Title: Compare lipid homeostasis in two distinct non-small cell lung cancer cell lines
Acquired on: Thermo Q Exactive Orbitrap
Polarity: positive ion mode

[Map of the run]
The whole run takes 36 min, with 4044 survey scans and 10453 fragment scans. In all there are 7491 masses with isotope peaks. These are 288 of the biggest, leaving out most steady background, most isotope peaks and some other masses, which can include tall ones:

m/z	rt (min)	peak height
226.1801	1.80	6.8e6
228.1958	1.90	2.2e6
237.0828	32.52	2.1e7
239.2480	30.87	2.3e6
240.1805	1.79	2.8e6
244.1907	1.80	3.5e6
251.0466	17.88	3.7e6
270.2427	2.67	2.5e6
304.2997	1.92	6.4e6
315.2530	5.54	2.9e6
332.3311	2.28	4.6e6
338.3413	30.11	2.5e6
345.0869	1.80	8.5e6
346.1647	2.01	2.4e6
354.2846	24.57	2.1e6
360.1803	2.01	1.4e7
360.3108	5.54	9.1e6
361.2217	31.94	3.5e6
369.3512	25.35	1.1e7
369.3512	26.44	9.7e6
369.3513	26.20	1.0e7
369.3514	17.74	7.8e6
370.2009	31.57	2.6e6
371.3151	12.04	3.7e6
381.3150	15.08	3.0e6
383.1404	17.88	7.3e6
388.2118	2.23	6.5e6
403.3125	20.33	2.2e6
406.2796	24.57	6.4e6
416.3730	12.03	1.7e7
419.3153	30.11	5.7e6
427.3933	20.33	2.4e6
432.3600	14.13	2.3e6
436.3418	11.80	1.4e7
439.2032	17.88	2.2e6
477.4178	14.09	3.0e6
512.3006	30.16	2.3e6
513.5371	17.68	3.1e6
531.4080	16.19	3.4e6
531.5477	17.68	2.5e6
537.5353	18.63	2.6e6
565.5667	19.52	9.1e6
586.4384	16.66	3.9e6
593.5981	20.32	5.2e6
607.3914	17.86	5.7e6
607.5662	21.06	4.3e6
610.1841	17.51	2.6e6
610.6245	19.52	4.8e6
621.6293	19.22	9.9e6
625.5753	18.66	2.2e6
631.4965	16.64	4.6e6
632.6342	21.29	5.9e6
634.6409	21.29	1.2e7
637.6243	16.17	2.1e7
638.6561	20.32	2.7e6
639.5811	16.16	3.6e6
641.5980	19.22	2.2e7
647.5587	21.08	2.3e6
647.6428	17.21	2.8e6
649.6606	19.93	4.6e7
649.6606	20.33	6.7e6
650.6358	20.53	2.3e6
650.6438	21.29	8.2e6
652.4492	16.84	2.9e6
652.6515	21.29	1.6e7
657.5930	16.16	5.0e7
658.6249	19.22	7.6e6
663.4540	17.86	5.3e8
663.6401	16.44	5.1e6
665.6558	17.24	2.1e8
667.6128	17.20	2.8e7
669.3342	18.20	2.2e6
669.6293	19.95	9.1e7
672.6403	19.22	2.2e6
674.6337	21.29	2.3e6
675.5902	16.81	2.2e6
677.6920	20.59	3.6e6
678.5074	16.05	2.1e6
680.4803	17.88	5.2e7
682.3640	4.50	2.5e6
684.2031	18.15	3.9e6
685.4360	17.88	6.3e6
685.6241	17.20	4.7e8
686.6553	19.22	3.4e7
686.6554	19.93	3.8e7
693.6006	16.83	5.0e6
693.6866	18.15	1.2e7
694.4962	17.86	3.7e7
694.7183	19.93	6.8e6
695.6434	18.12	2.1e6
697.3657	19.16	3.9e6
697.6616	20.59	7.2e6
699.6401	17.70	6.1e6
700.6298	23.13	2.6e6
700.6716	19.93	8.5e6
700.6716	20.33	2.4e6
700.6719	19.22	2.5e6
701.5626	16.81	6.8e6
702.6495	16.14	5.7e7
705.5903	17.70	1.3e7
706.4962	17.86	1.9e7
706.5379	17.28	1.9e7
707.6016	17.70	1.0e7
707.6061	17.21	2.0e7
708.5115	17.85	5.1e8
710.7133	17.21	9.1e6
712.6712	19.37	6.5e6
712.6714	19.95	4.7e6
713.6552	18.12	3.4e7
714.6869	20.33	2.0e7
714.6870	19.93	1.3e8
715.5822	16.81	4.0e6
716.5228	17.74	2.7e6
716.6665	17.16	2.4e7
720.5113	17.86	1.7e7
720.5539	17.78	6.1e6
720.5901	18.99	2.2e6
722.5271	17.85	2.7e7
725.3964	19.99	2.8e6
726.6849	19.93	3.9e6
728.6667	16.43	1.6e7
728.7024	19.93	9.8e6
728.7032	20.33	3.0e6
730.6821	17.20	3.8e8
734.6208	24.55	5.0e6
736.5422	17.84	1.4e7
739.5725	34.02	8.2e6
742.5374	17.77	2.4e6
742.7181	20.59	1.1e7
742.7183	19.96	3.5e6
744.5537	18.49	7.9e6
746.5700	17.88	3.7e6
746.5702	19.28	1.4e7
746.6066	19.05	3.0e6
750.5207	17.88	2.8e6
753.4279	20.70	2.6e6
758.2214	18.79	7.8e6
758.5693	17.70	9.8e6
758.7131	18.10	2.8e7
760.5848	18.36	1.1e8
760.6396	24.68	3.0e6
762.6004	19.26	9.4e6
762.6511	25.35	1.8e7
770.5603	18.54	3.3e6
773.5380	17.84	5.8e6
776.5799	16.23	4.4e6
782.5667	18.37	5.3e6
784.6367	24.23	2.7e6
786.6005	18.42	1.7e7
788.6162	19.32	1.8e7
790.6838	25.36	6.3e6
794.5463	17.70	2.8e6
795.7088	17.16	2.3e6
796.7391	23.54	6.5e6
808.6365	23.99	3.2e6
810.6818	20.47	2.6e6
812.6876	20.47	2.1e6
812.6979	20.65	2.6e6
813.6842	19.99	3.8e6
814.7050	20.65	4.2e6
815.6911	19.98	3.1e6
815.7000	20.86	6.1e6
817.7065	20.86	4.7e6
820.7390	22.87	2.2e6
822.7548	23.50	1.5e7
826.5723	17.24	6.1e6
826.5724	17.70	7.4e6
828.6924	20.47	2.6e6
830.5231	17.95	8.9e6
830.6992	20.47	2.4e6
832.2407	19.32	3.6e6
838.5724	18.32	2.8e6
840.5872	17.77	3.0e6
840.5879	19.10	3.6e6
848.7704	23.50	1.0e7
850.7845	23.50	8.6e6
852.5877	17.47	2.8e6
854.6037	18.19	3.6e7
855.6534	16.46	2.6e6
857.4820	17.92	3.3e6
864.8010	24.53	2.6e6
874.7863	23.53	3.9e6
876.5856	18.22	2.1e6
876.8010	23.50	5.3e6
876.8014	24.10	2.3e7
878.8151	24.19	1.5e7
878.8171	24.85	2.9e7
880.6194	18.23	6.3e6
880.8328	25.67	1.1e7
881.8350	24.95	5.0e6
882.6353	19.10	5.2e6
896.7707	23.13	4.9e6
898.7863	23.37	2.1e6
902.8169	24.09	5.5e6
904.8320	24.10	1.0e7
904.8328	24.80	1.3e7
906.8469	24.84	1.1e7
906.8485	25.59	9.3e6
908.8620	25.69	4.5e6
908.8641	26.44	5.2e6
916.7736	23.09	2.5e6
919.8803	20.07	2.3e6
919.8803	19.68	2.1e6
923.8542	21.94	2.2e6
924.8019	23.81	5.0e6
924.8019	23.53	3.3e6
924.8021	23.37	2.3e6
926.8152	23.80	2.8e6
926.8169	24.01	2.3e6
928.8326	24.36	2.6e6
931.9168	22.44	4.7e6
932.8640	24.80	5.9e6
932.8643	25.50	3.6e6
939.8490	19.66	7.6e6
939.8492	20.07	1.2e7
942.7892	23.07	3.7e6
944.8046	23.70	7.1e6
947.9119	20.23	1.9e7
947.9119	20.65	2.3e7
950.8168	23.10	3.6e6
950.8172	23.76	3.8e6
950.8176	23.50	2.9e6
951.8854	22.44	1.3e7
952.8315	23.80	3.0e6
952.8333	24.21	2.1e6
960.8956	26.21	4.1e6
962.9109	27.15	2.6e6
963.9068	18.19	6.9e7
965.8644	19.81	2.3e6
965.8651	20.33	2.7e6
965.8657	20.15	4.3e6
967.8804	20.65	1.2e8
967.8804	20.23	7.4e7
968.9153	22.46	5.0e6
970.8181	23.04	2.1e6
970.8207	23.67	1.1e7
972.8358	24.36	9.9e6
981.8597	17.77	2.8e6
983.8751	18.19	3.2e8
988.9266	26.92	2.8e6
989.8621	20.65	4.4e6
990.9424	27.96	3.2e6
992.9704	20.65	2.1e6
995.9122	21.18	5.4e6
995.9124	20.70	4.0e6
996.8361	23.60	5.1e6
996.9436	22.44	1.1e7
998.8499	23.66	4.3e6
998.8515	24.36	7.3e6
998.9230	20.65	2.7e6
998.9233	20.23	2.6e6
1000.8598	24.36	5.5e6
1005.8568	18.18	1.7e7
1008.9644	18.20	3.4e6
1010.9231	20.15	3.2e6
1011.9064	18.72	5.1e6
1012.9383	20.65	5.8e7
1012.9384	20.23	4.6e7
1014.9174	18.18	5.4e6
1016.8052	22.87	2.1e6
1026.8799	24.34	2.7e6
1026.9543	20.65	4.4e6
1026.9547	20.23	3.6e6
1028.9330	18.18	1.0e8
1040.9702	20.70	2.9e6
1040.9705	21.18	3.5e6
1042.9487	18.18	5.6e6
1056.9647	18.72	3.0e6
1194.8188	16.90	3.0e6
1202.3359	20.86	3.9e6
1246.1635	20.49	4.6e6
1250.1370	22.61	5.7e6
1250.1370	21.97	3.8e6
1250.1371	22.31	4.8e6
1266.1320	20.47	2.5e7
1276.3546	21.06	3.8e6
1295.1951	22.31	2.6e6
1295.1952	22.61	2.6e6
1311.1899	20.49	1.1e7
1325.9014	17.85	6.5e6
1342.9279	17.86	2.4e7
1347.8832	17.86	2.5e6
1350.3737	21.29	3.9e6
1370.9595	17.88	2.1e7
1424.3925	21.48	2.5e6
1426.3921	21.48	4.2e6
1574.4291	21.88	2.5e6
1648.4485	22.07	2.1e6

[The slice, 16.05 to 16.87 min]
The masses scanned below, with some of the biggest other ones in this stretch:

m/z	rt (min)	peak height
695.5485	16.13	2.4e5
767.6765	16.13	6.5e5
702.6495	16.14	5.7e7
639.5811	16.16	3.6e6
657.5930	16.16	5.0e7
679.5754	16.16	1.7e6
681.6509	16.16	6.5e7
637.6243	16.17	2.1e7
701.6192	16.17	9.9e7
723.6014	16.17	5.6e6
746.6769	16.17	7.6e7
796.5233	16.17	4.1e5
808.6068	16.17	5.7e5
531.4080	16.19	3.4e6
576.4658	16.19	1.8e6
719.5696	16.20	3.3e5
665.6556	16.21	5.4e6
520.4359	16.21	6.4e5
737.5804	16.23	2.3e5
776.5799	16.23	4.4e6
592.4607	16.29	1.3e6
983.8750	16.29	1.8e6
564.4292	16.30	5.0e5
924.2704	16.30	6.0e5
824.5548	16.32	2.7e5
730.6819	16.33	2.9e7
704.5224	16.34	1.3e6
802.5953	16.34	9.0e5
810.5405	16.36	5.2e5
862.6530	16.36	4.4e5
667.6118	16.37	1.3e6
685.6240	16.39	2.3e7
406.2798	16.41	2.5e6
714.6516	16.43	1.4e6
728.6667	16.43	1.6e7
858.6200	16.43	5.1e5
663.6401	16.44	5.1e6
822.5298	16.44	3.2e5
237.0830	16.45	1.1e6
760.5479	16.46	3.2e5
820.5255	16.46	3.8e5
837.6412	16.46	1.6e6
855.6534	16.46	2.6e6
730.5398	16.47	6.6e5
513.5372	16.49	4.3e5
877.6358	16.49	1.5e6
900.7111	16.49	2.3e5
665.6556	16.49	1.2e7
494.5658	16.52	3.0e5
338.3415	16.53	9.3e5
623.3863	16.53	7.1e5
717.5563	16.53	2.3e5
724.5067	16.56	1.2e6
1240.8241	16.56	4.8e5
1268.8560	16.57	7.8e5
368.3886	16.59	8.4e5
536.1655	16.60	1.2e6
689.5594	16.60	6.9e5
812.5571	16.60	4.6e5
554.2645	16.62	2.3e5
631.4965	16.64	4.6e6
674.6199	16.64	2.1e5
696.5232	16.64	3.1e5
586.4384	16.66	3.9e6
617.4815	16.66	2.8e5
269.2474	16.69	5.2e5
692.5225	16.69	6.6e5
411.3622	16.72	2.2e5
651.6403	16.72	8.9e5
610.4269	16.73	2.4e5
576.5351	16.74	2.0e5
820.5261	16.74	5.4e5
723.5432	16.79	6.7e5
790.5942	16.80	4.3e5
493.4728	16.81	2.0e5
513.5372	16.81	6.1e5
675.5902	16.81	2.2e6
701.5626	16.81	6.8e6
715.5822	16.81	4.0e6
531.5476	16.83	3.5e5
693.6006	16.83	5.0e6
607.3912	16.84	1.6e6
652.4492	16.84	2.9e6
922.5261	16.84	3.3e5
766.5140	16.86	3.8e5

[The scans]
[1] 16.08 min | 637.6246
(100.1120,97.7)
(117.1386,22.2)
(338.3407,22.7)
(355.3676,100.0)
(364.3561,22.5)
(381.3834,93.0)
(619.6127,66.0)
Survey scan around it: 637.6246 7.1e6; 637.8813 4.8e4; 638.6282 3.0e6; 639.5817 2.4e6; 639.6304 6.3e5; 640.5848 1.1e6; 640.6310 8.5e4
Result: C40H81N2O3+; most likely C40H80N2O3 as [M+H]+. No structure assigned. Likely class: Fatty Acyls.
Assigned peaks: m/z 100.1120 C6H14N+; m/z 117.1386 C6H17N2+; m/z 338.3407 C22H44NO+; m/z 355.3676 C22H47N2O+; m/z 364.3561 C24H46NO+; m/z 381.3834 C24H49N2O+; m/z 619.6127 C40H79N2O2+ (loss of H2O)

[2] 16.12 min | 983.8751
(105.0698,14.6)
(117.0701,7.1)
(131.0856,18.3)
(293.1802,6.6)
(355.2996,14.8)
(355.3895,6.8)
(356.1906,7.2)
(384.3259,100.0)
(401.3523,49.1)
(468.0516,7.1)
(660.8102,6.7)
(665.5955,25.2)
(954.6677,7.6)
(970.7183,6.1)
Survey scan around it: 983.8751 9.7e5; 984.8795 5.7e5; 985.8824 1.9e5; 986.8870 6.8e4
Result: Small ions: 131.0856 C10H11+, 117.0701 C9H9+, 105.0698 C8H9+. No formula scored well. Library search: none.

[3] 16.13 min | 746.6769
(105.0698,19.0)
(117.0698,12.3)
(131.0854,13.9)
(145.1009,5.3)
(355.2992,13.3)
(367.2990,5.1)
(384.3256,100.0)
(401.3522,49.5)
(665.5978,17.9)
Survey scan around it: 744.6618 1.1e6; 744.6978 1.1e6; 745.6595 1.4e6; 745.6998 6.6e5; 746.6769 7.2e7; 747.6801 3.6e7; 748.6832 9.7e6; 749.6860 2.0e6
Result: Small ions: 145.1009 C11H13+, 131.0854 C10H11+, 117.0698 C9H9+, 105.0698 C8H9+. Tentative formulas, best first: C46H88N3O4+, score 0.27. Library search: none.

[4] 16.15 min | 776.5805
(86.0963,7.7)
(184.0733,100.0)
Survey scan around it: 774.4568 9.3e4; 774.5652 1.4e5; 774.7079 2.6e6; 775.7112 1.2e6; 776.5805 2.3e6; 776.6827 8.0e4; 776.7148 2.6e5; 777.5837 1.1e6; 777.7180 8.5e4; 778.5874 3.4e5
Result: C42H83NO9P+; most likely C42H82NO9P as [M+H]+. No structure assigned. Likely class: Glycerophospholipids.
Assigned peaks: m/z 86.0963 C5H12N+; m/z 184.0733 C5H15NO4P+

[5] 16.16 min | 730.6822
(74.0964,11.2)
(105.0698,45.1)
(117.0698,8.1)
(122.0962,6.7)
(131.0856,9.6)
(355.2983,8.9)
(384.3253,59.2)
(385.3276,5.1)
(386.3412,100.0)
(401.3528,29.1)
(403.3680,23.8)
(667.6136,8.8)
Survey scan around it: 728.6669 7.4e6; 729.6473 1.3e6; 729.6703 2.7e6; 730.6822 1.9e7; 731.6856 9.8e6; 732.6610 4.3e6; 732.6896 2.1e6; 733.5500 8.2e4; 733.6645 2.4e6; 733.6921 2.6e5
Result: Small ions: 131.0856 C10H11+, 122.0962 C8H12N+, 117.0698 C9H9+, 105.0698 C8H9+, 74.0964 C4H12N+. Tentative formulas, best first: C44H93NO4P+, score 0.28; C46H88N3O3+, score 0.12. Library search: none.

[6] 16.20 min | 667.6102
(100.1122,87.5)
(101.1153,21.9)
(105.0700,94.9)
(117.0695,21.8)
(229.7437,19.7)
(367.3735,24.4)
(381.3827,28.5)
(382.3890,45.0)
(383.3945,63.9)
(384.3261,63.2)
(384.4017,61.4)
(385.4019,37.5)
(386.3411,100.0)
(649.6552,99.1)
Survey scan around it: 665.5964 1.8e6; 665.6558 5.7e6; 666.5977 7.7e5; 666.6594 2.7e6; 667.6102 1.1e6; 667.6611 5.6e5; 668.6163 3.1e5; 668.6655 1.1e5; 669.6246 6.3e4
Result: Small ions: 117.0695 C9H9+, 105.0700 C8H9+, 100.1122 C6H14N+. No formula scored well. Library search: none.

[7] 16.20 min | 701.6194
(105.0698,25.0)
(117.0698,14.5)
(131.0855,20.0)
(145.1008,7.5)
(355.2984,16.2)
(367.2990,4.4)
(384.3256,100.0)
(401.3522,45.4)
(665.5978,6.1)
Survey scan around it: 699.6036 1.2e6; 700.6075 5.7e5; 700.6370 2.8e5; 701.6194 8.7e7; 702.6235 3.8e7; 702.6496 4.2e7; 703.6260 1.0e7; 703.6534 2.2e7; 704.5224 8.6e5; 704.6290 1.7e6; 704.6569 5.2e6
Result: Tentatively CCCCCCC(O)CCCCCCCCCCC(=O)NCc1cccc(CNC(=O)CCCCCCCCCCC(O)CCCCCC)c1 or a related isomer (C44H80N2O4, [M+H]+).
Assigned peaks: m/z 105.0698 C8H9+; m/z 117.0698 C9H9+; m/z 131.0855 C10H11+; m/z 145.1008 C11H13+; m/z 355.2984 C25H39O+; m/z 367.2990 C26H39O+; m/z 384.3256 C26H42NO+; m/z 401.3522 C26H45N2O+; m/z 665.5978 C44H77N2O2+ (loss of 2 H2O)

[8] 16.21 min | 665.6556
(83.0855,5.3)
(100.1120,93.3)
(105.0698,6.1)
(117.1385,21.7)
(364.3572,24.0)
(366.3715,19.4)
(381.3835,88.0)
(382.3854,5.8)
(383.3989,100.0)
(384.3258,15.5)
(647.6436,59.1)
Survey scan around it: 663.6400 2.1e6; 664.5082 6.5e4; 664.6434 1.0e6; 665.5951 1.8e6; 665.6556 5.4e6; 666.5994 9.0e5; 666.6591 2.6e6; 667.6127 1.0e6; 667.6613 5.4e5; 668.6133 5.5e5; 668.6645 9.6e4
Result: C42H85N2O3+; most likely C42H84N2O3 as [M+H]+. No structure assigned.
Ranked candidates for C42H84N2O3 [M+H]+: CCCCCCCCCCCCCCCCCC(=O)NCCCCCCNC(=O)CCCCCCCCCCC(O)CCCCCC (in silico), p=0.18; CCCCCCCCCCCCCCCCCC(=O)NCCCCCCNC(=O)CC(O)CCCCCCCCCCCCCCC (in silico), p=0.03; none of these, p=0.79
Assigned peaks: m/z 83.0855 C6H11+; m/z 100.1120 C6H14N+; m/z 105.0698 C8H9+; m/z 117.1385 C6H17N2+; m/z 364.3572 C24H46NO+; m/z 366.3715 C24H48NO+; m/z 381.3835 C24H49N2O+; m/z 383.3989 C24H51N2O+; m/z 647.6436 C42H83N2O2+ (loss of H2O)

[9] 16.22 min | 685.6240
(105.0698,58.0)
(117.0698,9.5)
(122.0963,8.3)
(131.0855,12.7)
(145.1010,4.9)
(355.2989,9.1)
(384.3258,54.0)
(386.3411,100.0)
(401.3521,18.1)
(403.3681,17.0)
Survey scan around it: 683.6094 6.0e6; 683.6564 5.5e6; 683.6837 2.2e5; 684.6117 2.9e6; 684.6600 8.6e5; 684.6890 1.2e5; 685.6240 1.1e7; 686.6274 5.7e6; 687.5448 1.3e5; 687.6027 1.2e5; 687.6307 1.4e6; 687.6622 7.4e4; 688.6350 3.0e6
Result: Ion formula probably C44H81N2O3+.
Ranked candidates for C44H80N2O3 [M+H]+: CCCCCCCCCCCCCCCCCC(=O)NCc1cccc(CNC(=O)CCCCCCCCCCC(O)CCCCCC)c1, p=0.15; CCCCCCCCCCCCCCCCCC(=O)NCc1ccc(CNC(=O)CCCCCCCCCCC(O)CCCCCC)cc1 (in silico), p=0.04; none of these, p=0.81
Assigned peaks: m/z 105.0698 C8H9+; m/z 117.0698 C9H9+; m/z 122.0963 C8H12N+; m/z 131.0855 C10H11+; m/z 145.1010 C11H13+; m/z 355.2989 C25H39O+; m/z 384.3258 C26H42NO+; m/z 386.3411 C26H44NO+; m/z 401.3521 C26H45N2O+; m/z 403.3681 C26H47N2O+

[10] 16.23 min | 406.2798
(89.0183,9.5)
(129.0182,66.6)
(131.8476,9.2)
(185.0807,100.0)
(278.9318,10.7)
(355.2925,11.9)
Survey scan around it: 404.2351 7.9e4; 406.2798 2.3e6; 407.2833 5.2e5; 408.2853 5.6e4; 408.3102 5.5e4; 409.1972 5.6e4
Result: C20H40NO7+; most likely C20H36O7 as [M+NH4]+. No structure assigned. Likely class: Carboxylic acids and derivatives. This scan alone may not settle the call.
Ranked candidates for C20H36O7 [M+NH4]+: CCCCCCOC(=O)C(O)(CC(=O)OCCCC)CC(=O)OCCCC, p=0.25; CCCCCCOC(=O)CC(O)(CC(=O)OCCCC)C(=O)OCCCC (in silico), p=0.13; tributyl 2-ethoxypropane-1,2,3-tricarboxylate, CCCCOC(=O)CC(CC(=O)OCCCC)(OCC)C(=O)OCCCC, p=0.03; none of these, p=0.59
Assigned peaks: m/z 129.0182 C5H5O4+; m/z 185.0807 C9H13O4+

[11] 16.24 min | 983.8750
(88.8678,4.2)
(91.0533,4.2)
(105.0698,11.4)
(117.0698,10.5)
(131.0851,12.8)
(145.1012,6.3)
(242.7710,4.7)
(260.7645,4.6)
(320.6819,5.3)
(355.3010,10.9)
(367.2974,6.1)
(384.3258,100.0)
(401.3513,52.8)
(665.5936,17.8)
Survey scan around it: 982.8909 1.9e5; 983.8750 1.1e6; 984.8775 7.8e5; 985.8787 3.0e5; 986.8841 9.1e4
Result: Small ions: 145.1012 C11H13+, 131.0851 C10H11+, 117.0698 C9H9+, 105.0698 C8H9+. No formula scored well. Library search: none.

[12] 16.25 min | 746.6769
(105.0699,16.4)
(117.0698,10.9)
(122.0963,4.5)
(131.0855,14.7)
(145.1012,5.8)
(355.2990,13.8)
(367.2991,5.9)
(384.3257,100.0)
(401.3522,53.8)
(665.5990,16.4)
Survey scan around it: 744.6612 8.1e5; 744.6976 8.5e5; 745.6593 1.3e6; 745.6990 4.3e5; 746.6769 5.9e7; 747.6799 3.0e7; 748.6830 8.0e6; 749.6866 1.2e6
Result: Small ions: 145.1012 C11H13+, 131.0855 C10H11+, 117.0698 C9H9+, 105.0699 C8H9+. Tentative formulas, best first: C46H88N3O4+, score 0.23. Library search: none.

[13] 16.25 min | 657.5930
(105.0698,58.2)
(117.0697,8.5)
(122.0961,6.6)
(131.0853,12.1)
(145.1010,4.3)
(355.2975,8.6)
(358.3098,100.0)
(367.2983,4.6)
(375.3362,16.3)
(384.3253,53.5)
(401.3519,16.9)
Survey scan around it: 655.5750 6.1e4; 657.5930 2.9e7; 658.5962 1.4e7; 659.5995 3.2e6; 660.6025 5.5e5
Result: Ion formula probably C42H77N2O3+.
Assigned peaks: m/z 105.0698 C8H9+; m/z 117.0697 C9H9+; m/z 122.0961 C8H12N+; m/z 131.0853 C10H11+; m/z 145.1010 C11H13+; m/z 358.3098 C24H40NO+; m/z 375.3362 C24H43N2O+; m/z 384.3253 C26H42NO+; m/z 401.3519 C26H45N2O+

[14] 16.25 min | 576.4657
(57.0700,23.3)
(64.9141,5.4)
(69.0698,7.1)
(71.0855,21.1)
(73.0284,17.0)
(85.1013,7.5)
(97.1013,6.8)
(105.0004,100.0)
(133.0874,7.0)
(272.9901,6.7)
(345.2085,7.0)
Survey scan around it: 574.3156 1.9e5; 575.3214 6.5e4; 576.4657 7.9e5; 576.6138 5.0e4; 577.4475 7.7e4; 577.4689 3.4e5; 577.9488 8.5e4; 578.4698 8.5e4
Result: C32H66NO5S+; most likely C32H62O5S as [M+NH4]+. No structure assigned. Likely class: Carboxylic acids and derivatives.
Ranked candidates for C32H62O5S [M+NH4]+: CCCCCCCCCCCCCCOC(=O)CCS(=O)CCC(=O)OCCCCCCCCCCCC (in silico), p=0.20; none of these, p=0.80
Assigned peaks: m/z 57.0700 C4H9+; m/z 69.0698 C5H9+; m/z 71.0855 C5H11+; m/z 73.0284 C3H5O2+; m/z 85.1013 C6H13+; m/z 97.1013 C7H13+; m/z 105.0004 C3H5O2S+

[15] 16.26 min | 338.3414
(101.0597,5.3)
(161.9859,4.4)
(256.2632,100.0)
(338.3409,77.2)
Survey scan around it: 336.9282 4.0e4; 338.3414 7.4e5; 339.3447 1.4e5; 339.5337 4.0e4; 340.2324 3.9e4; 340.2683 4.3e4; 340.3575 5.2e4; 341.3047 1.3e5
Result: Composition C22H44NO+; not identified further.
Ranked candidates for C22H43NO [M+H]+: N-cyclohexylhexadecanamide, CCCCCCCCCCCCCCCC(=O)NC1CCCCC1, p=0.24; none of these, p=0.76
Assigned peaks: m/z 256.2632 C16H34NO+ (loss of C6H10); m/z 338.3409 C22H44NO+ precursor

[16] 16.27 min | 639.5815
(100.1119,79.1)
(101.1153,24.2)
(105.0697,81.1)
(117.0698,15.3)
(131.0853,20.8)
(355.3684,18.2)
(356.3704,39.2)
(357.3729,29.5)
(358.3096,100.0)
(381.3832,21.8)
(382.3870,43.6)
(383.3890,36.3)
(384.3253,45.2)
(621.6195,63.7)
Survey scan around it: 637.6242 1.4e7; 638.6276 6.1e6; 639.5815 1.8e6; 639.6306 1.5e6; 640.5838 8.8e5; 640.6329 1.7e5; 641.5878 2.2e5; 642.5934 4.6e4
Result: Small ions: 131.0853 C10H11+, 117.0698 C9H9+, 105.0697 C8H9+, 100.1119 C6H14N+. Tentative formulas, best first: C42H75N2O2+, score 0.36. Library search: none.

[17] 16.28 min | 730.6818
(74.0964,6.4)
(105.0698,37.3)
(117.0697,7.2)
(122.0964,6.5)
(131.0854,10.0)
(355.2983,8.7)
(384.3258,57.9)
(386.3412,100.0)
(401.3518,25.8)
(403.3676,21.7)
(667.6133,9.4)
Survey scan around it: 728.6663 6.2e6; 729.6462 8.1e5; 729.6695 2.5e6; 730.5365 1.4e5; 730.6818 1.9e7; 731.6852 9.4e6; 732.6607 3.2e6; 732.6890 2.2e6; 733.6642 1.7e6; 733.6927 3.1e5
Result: Small ions: 131.0854 C10H11+, 122.0964 C8H12N+, 117.0697 C9H9+, 105.0698 C8H9+, 74.0964 C4H12N+. Tentative formulas, best first: C46H88N3O3+, score 0.32. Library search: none.

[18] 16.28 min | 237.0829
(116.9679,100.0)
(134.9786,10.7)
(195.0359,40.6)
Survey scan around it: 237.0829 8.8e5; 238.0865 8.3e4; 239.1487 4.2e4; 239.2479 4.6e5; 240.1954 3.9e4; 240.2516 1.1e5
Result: Likely inorganic or metal-containing ion.

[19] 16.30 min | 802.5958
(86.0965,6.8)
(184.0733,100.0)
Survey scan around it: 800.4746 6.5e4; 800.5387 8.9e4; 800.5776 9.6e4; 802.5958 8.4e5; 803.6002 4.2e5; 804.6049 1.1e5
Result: [M+H]+ of PC 36:2;O, C44H84NO9P.
Assigned peaks: m/z 86.0965 C5H12N+; m/z 184.0733 C5H15NO4P+

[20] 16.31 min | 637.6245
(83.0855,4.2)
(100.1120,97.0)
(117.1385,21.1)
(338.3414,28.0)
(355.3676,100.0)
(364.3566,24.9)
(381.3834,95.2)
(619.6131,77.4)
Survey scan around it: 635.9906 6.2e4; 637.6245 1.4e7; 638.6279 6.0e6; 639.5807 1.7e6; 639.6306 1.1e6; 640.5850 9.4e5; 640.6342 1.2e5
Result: C40H81N2O3+; most likely C40H80N2O3 as [M+H]+. No structure assigned.
Assigned peaks: m/z 83.0855 C6H11+; m/z 100.1120 C6H14N+; m/z 117.1385 C6H17N2+; m/z 338.3414 C22H44NO+; m/z 355.3676 C22H47N2O+; m/z 364.3566 C24H46NO+; m/z 381.3834 C24H49N2O+; m/z 619.6131 C40H79N2O2+ (loss of H2O)

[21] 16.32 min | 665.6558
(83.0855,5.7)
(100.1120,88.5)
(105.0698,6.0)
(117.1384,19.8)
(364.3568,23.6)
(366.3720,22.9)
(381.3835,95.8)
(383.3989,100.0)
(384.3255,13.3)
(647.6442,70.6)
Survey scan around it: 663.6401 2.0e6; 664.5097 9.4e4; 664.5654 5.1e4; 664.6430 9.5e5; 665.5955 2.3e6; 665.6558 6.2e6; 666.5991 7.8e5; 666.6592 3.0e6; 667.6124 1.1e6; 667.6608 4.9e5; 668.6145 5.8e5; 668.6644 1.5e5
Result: C42H85N2O3+; most likely C42H84N2O3 as [M+H]+. No structure assigned. Likely class: Fatty Acyls.
Ranked candidates for C42H84N2O3 [M+H]+: CCCCCCCCCCCCCCCCCC(=O)NCCCCCCNC(=O)CCCCCCCCCCC(O)CCCCCC (in silico), p=0.18; CCCCCCCCCCCCCCCCCC(=O)NCCCCCCNC(=O)CC(O)CCCCCCCCCCCCCCC (in silico), p=0.03; none of these, p=0.79
Assigned peaks: m/z 83.0855 C6H11+; m/z 100.1120 C6H14N+; m/z 105.0698 C8H9+; m/z 117.1384 C6H17N2+; m/z 364.3568 C24H46NO+; m/z 366.3720 C24H48NO+; m/z 381.3835 C24H49N2O+; m/z 383.3989 C24H51N2O+; m/z 647.6442 C42H83N2O2+ (loss of H2O)

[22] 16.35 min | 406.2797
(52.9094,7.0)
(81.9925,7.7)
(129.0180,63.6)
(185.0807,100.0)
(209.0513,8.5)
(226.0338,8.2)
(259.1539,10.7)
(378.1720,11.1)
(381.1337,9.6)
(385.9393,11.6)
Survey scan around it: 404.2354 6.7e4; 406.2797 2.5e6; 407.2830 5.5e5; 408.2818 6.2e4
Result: C20H40NO7+; most likely C20H36O7 as [M+NH4]+. No structure assigned.
Ranked candidates for C20H36O7 [M+NH4]+: CCCCCCOC(=O)C(O)(CC(=O)OCCCC)CC(=O)OCCCC, p=0.28; CCCCCCOC(=O)CC(O)(CC(=O)OCCCC)C(=O)OCCCC (in silico), p=0.15; tributyl 2-ethoxypropane-1,2,3-tricarboxylate, CCCCOC(=O)CC(CC(=O)OCCCC)(OCC)C(=O)OCCCC, p=0.04; none of these, p=0.53
Assigned peaks: m/z 129.0180 C5H5O4+; m/z 185.0807 C9H13O4+; m/z 259.1539 C13H23O5+

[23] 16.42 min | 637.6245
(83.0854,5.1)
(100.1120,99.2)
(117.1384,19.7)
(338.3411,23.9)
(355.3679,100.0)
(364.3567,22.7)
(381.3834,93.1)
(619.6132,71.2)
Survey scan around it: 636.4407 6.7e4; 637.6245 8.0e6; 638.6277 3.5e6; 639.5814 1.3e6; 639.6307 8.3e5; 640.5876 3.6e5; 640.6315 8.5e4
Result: C40H81N2O3+; most likely C40H80N2O3 as [M+H]+. No structure assigned. Likely class: Fatty Acyls.
Assigned peaks: m/z 83.0854 C6H11+; m/z 100.1120 C6H14N+; m/z 117.1384 C6H17N2+; m/z 338.3411 C22H44NO+; m/z 355.3679 C22H47N2O+; m/z 364.3567 C24H46NO+; m/z 381.3834 C24H49N2O+; m/z 619.6132 C40H79N2O2+ (loss of H2O)

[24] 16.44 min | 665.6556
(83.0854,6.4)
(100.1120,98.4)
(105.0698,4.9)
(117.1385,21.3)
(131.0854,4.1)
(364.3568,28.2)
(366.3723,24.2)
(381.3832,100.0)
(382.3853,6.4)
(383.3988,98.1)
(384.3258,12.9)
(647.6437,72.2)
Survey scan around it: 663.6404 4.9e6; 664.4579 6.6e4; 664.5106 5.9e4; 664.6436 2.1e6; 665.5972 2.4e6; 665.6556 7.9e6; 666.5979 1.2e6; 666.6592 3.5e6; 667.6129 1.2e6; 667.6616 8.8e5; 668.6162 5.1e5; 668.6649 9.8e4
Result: C42H85N2O3+; most likely C42H84N2O3 as [M+H]+. No structure assigned.
Ranked candidates for C42H84N2O3 [M+H]+: CCCCCCCCCCCCCCCCCC(=O)NCCCCCCNC(=O)CCCCCCCCCCC(O)CCCCCC (in silico), p=0.18; CCCCCCCCCCCCCCCCCC(=O)NCCCCCCNC(=O)CC(O)CCCCCCCCCCCCCCC (in silico), p=0.03; none of these, p=0.79
Assigned peaks: m/z 83.0854 C6H11+; m/z 100.1120 C6H14N+; m/z 105.0698 C8H9+; m/z 117.1385 C6H17N2+; m/z 131.0854 C10H11+; m/z 364.3568 C24H46NO+; m/z 366.3723 C24H48NO+; m/z 381.3832 C24H49N2O+; m/z 383.3988 C24H51N2O+; m/z 647.6437 C42H83N2O2+ (loss of H2O)

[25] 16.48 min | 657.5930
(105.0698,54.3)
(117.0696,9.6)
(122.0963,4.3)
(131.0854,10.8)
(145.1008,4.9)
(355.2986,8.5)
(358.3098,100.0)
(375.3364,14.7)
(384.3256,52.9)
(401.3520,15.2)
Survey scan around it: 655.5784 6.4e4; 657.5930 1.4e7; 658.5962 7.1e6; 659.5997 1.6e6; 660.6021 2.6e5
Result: Ion formula probably C42H77N2O3+.
Assigned peaks: m/z 105.0698 C8H9+; m/z 117.0696 C9H9+; m/z 122.0963 C8H12N+; m/z 131.0854 C10H11+; m/z 145.1008 C11H13+; m/z 355.2986 C25H39O+; m/z 358.3098 C24H40NO+; m/z 375.3364 C24H43N2O+; m/z 384.3256 C26H42NO+; m/z 401.3520 C26H45N2O+

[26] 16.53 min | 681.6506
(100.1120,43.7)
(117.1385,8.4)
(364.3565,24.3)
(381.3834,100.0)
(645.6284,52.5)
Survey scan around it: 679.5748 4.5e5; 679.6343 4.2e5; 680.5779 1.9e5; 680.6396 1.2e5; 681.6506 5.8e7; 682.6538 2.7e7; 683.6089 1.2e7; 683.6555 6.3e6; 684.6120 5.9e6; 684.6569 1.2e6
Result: Composition C42H85N2O4+; not identified further. Likely class: Fatty Acyls.
Assigned peaks: m/z 100.1120 C6H14N+; m/z 117.1385 C6H17N2+; m/z 364.3565 C24H46NO+; m/z 381.3834 C24H49N2O+; m/z 645.6284 C42H81N2O2+ (loss of 2 H2O)

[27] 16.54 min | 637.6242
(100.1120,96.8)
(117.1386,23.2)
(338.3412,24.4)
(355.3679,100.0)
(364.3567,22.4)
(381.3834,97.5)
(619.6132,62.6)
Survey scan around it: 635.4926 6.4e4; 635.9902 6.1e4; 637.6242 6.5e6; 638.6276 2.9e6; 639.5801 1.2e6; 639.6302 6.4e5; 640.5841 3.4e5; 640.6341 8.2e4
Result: C40H81N2O3+; most likely C40H80N2O3 as [M+H]+. No structure assigned. Likely class: Fatty Acyls.
Assigned peaks: m/z 100.1120 C6H14N+; m/z 117.1386 C6H17N2+; m/z 338.3412 C22H44NO+; m/z 355.3679 C22H47N2O+; m/z 364.3567 C24H46NO+; m/z 381.3834 C24H49N2O+; m/z 619.6132 C40H79N2O2+ (loss of H2O)

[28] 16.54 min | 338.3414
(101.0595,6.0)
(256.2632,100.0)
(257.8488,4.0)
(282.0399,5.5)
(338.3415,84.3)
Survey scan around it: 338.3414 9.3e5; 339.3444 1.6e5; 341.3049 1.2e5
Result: Composition C22H44NO+; not identified further.
Ranked candidates for C22H43NO [M+H]+: N-cyclohexylhexadecanamide, CCCCCCCCCCCCCCCC(=O)NC1CCCCC1, p=0.24; none of these, p=0.76
Assigned peaks: m/z 256.2632 C16H34NO+ (loss of C6H10); m/z 338.3415 C22H44NO+ precursor

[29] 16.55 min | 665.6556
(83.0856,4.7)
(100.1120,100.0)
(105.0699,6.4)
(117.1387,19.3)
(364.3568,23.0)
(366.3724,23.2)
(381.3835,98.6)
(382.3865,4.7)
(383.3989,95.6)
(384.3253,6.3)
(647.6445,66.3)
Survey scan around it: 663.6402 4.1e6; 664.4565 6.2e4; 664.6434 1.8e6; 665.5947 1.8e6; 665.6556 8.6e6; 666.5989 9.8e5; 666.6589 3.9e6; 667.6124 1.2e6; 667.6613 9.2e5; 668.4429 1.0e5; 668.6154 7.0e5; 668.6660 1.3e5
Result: C42H85N2O3+; most likely C42H84N2O3 as [M+H]+. No structure assigned. Likely class: Fatty Acyls.
Ranked candidates for C42H84N2O3 [M+H]+: CCCCCCCCCCCCCCCCCC(=O)NCCCCCCNC(=O)CCCCCCCCCCC(O)CCCCCC (in silico), p=0.18; CCCCCCCCCCCCCCCCCC(=O)NCCCCCCNC(=O)CC(O)CCCCCCCCCCCCCCC (in silico), p=0.03; none of these, p=0.79
Assigned peaks: m/z 83.0856 C6H11+; m/z 100.1120 C6H14N+; m/z 105.0699 C8H9+; m/z 117.1387 C6H17N2+; m/z 364.3568 C24H46NO+; m/z 366.3724 C24H48NO+; m/z 381.3835 C24H49N2O+; m/z 383.3989 C24H51N2O+; m/z 647.6445 C42H83N2O2+ (loss of H2O)

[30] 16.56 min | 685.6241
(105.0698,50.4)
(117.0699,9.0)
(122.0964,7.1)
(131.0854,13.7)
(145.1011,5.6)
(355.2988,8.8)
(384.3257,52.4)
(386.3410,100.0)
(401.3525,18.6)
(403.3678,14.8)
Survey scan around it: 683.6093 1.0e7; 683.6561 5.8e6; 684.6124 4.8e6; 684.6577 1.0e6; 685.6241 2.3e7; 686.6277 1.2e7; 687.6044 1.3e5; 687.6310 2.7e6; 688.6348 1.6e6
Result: Ion formula probably C44H81N2O3+.
Ranked candidates for C44H80N2O3 [M+H]+: CCCCCCCCCCCCCCCCCC(=O)NCc1cccc(CNC(=O)CCCCCCCCCCC(O)CCCCCC)c1, p=0.15; CCCCCCCCCCCCCCCCCC(=O)NCc1ccc(CNC(=O)CCCCCCCCCCC(O)CCCCCC)cc1 (in silico), p=0.04; none of these, p=0.81
Assigned peaks: m/z 105.0698 C8H9+; m/z 117.0699 C9H9+; m/z 122.0964 C8H12N+; m/z 131.0854 C10H11+; m/z 145.1011 C11H13+; m/z 355.2988 C25H39O+; m/z 384.3257 C26H42NO+; m/z 386.3410 C26H44NO+; m/z 401.3525 C26H45N2O+; m/z 403.3678 C26H47N2O+

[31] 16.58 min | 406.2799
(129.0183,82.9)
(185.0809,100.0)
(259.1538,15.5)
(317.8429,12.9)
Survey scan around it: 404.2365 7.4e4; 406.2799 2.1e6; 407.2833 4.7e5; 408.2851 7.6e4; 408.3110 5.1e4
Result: C20H40NO7+; most likely C20H36O7 as [M+NH4]+. No structure assigned. Likely class: Carboxylic acids and derivatives.
Ranked candidates for C20H36O7 [M+NH4]+: CCCCCCOC(=O)C(O)(CC(=O)OCCCC)CC(=O)OCCCC, p=0.28; CCCCCCOC(=O)CC(O)(CC(=O)OCCCC)C(=O)OCCCC (in silico), p=0.15; tributyl 2-ethoxypropane-1,2,3-tricarboxylate, CCCCOC(=O)CC(CC(=O)OCCCC)(OCC)C(=O)OCCCC, p=0.04; none of these, p=0.53
Assigned peaks: m/z 129.0183 C5H5O4+; m/z 185.0809 C9H13O4+; m/z 259.1538 C13H23O5+

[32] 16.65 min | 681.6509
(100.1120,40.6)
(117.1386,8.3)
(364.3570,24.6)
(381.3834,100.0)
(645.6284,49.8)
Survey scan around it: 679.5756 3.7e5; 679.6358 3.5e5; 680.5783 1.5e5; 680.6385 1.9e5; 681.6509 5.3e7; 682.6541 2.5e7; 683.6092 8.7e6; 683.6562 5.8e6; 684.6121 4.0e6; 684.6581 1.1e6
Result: Tentatively CCCCCCC(O)CCCCCCCCCCC(=O)NCCCCCCNC(=O)CCCCCCCCCCC(O)CCCCCC or a related isomer (C42H84N2O4, [M+H]+). Likely class: Fatty Acyls.
Assigned peaks: m/z 100.1120 C6H14N+; m/z 117.1386 C6H17N2+; m/z 364.3570 C24H46NO+; m/z 381.3834 C24H49N2O+; m/z 645.6284 C42H81N2O2+ (loss of 2 H2O)

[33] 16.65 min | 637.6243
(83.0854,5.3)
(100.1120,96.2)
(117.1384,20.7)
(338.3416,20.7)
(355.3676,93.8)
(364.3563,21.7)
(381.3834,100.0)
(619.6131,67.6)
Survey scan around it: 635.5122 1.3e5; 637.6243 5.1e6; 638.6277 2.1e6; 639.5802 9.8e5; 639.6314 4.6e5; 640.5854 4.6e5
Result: C40H81N2O3+; most likely C40H80N2O3 as [M+H]+. No structure assigned. Likely class: Fatty Acyls.
Assigned peaks: m/z 83.0854 C6H11+; m/z 100.1120 C6H14N+; m/z 117.1384 C6H17N2+; m/z 338.3416 C22H44NO+; m/z 355.3676 C22H47N2O+; m/z 364.3563 C24H46NO+; m/z 381.3834 C24H49N2O+; m/z 619.6131 C40H79N2O2+ (loss of H2O)

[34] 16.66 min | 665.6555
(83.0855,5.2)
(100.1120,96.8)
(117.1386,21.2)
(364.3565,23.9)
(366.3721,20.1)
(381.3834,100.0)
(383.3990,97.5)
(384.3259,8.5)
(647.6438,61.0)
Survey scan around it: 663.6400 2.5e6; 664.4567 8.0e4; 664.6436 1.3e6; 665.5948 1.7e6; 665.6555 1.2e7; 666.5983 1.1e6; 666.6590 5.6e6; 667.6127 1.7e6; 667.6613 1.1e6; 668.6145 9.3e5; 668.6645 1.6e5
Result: C42H85N2O3+; most likely C42H84N2O3 as [M+H]+. No structure assigned. Likely class: Fatty Acyls.
Ranked candidates for C42H84N2O3 [M+H]+: CCCCCCCCCCCCCCCCCC(=O)NCCCCCCNC(=O)CCCCCCCCCCC(O)CCCCCC (in silico), p=0.18; CCCCCCCCCCCCCCCCCC(=O)NCCCCCCNC(=O)CC(O)CCCCCCCCCCCCCCC (in silico), p=0.03; none of these, p=0.79
Assigned peaks: m/z 83.0855 C6H11+; m/z 100.1120 C6H14N+; m/z 117.1386 C6H17N2+; m/z 364.3565 C24H46NO+; m/z 366.3721 C24H48NO+; m/z 381.3834 C24H49N2O+; m/z 383.3990 C24H51N2O+; m/z 647.6438 C42H83N2O2+ (loss of H2O)

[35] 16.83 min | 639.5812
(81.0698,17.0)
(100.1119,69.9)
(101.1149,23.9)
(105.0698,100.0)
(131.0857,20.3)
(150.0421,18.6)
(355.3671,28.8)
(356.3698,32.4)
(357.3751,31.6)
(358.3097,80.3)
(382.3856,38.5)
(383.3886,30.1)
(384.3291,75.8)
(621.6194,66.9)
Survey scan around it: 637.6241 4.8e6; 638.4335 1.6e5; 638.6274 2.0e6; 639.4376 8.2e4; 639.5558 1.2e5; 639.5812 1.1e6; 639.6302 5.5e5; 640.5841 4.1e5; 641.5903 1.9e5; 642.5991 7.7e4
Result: Small ions: 131.0857 C10H11+, 105.0698 C8H9+, 100.1119 C6H14N+, 81.0698 C6H9+. No formula scored well. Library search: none.

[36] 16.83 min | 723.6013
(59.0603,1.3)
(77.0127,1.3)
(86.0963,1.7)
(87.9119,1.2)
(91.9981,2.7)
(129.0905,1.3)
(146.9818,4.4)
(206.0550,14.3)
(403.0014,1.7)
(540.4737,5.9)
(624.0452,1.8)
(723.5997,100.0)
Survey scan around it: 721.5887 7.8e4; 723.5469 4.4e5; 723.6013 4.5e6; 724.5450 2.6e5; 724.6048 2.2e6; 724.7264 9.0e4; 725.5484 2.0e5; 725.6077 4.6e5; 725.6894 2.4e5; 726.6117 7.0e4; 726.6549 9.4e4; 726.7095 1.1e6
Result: Small ions: 129.0905 C7H13O2+, 86.0963 C5H12N+, 59.0603 C2H7N2+. No formula scored well. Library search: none.

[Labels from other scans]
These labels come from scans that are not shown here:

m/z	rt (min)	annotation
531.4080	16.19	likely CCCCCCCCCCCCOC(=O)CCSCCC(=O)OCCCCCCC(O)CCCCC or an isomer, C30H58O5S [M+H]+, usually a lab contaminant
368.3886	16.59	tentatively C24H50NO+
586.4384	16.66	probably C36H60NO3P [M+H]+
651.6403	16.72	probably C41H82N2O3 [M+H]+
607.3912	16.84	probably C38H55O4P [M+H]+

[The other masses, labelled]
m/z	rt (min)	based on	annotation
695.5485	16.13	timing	probably [M+K]+ of the molecule that gives 657.5930 (tentatively C42H76N2O3)
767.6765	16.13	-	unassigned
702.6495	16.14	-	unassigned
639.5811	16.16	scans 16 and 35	unassigned
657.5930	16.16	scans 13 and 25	tentatively C42H77N2O3+, which with 679.5754 and 695.5485 fits [M+H]+ of C42H76N2O3
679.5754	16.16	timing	probably [M+Na]+ of the molecule that gives 657.5930 (tentatively C42H76N2O3)
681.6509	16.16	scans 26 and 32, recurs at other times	tentatively CCCCCCC(O)CCCCCCCCCCC(=O)NCCCCCCNC(=O)CCCCCCCCCCC(O)CCCCCC or an isomer, C42H84N2O4 [M+H]+, usually a lab contaminant (perhaps background, or a peak's tail)
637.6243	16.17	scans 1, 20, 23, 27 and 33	probably C40H80N2O3 [M+H]+
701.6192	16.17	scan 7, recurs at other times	tentatively CCCCCCC(O)CCCCCCCCCCC(=O)NCc1cccc(CNC(=O)CCCCCCCCCCC(O)CCCCCC)c1 or an isomer, C44H80N2O4 [M+H]+, usually a lab contaminant (perhaps background, or a peak's tail)
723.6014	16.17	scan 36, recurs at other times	unassigned (perhaps background, or a peak's tail)
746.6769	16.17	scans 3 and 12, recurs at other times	unassigned (perhaps background, or a peak's tail)
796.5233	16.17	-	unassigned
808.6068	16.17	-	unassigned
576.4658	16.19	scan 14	probably C32H62O5S [M+NH4]+
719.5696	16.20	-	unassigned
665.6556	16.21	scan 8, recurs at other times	probably C42H84N2O3 [M+H]+ (perhaps background, or a peak's tail)
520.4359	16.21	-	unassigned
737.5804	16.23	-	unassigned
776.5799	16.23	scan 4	probably C42H82NO9P [M+H]+
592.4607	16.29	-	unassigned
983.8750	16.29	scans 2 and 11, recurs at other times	unassigned (perhaps background, or a peak's tail)
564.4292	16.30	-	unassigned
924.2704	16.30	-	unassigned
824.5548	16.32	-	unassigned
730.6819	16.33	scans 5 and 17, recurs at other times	unassigned (perhaps background, or a peak's tail)
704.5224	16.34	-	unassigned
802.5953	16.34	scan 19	PC 36:2;O, C44H84NO9P [M+H]+
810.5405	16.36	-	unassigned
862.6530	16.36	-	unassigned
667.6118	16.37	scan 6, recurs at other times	unassigned (perhaps background, or a peak's tail)
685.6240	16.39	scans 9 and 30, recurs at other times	tentatively C44H81N2O3+ (perhaps background, or a peak's tail)
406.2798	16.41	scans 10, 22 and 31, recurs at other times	probably C20H36O7 [M+NH4]+ (perhaps background, or a peak's tail)
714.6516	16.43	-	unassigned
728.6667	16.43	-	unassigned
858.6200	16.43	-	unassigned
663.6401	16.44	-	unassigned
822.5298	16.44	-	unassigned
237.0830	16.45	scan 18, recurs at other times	probably an inorganic or metal-containing ion (perhaps background, or a peak's tail)
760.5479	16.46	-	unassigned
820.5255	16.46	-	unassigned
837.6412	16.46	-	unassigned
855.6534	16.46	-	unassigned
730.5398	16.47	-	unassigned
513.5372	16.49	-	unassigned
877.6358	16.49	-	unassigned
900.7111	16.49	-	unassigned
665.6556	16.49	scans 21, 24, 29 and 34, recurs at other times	probably C42H84N2O3 [M+H]+ (perhaps background, or a peak's tail)
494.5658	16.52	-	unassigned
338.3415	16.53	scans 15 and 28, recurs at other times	C22H44NO+ (perhaps background, or a peak's tail)
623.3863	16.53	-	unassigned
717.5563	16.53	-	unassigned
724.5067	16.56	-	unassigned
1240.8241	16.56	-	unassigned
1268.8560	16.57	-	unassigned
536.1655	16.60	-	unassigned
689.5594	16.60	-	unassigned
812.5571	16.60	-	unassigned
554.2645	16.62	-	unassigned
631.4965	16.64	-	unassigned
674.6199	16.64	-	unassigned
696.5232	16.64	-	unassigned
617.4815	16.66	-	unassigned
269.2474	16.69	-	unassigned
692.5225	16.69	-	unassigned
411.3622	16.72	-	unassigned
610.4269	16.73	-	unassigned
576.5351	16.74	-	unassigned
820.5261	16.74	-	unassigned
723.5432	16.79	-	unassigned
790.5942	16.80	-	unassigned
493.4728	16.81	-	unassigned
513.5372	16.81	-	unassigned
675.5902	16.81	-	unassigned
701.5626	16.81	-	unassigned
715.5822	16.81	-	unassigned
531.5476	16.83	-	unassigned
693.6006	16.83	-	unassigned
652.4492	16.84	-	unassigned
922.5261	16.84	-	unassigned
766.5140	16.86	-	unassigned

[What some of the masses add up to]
- At 16.16 min, 3 masses probably come from one molecule, C42H76N2O3: 657.5930 [M+H]+, 679.5754 [M+Na]+ and 695.5485 [M+K]+.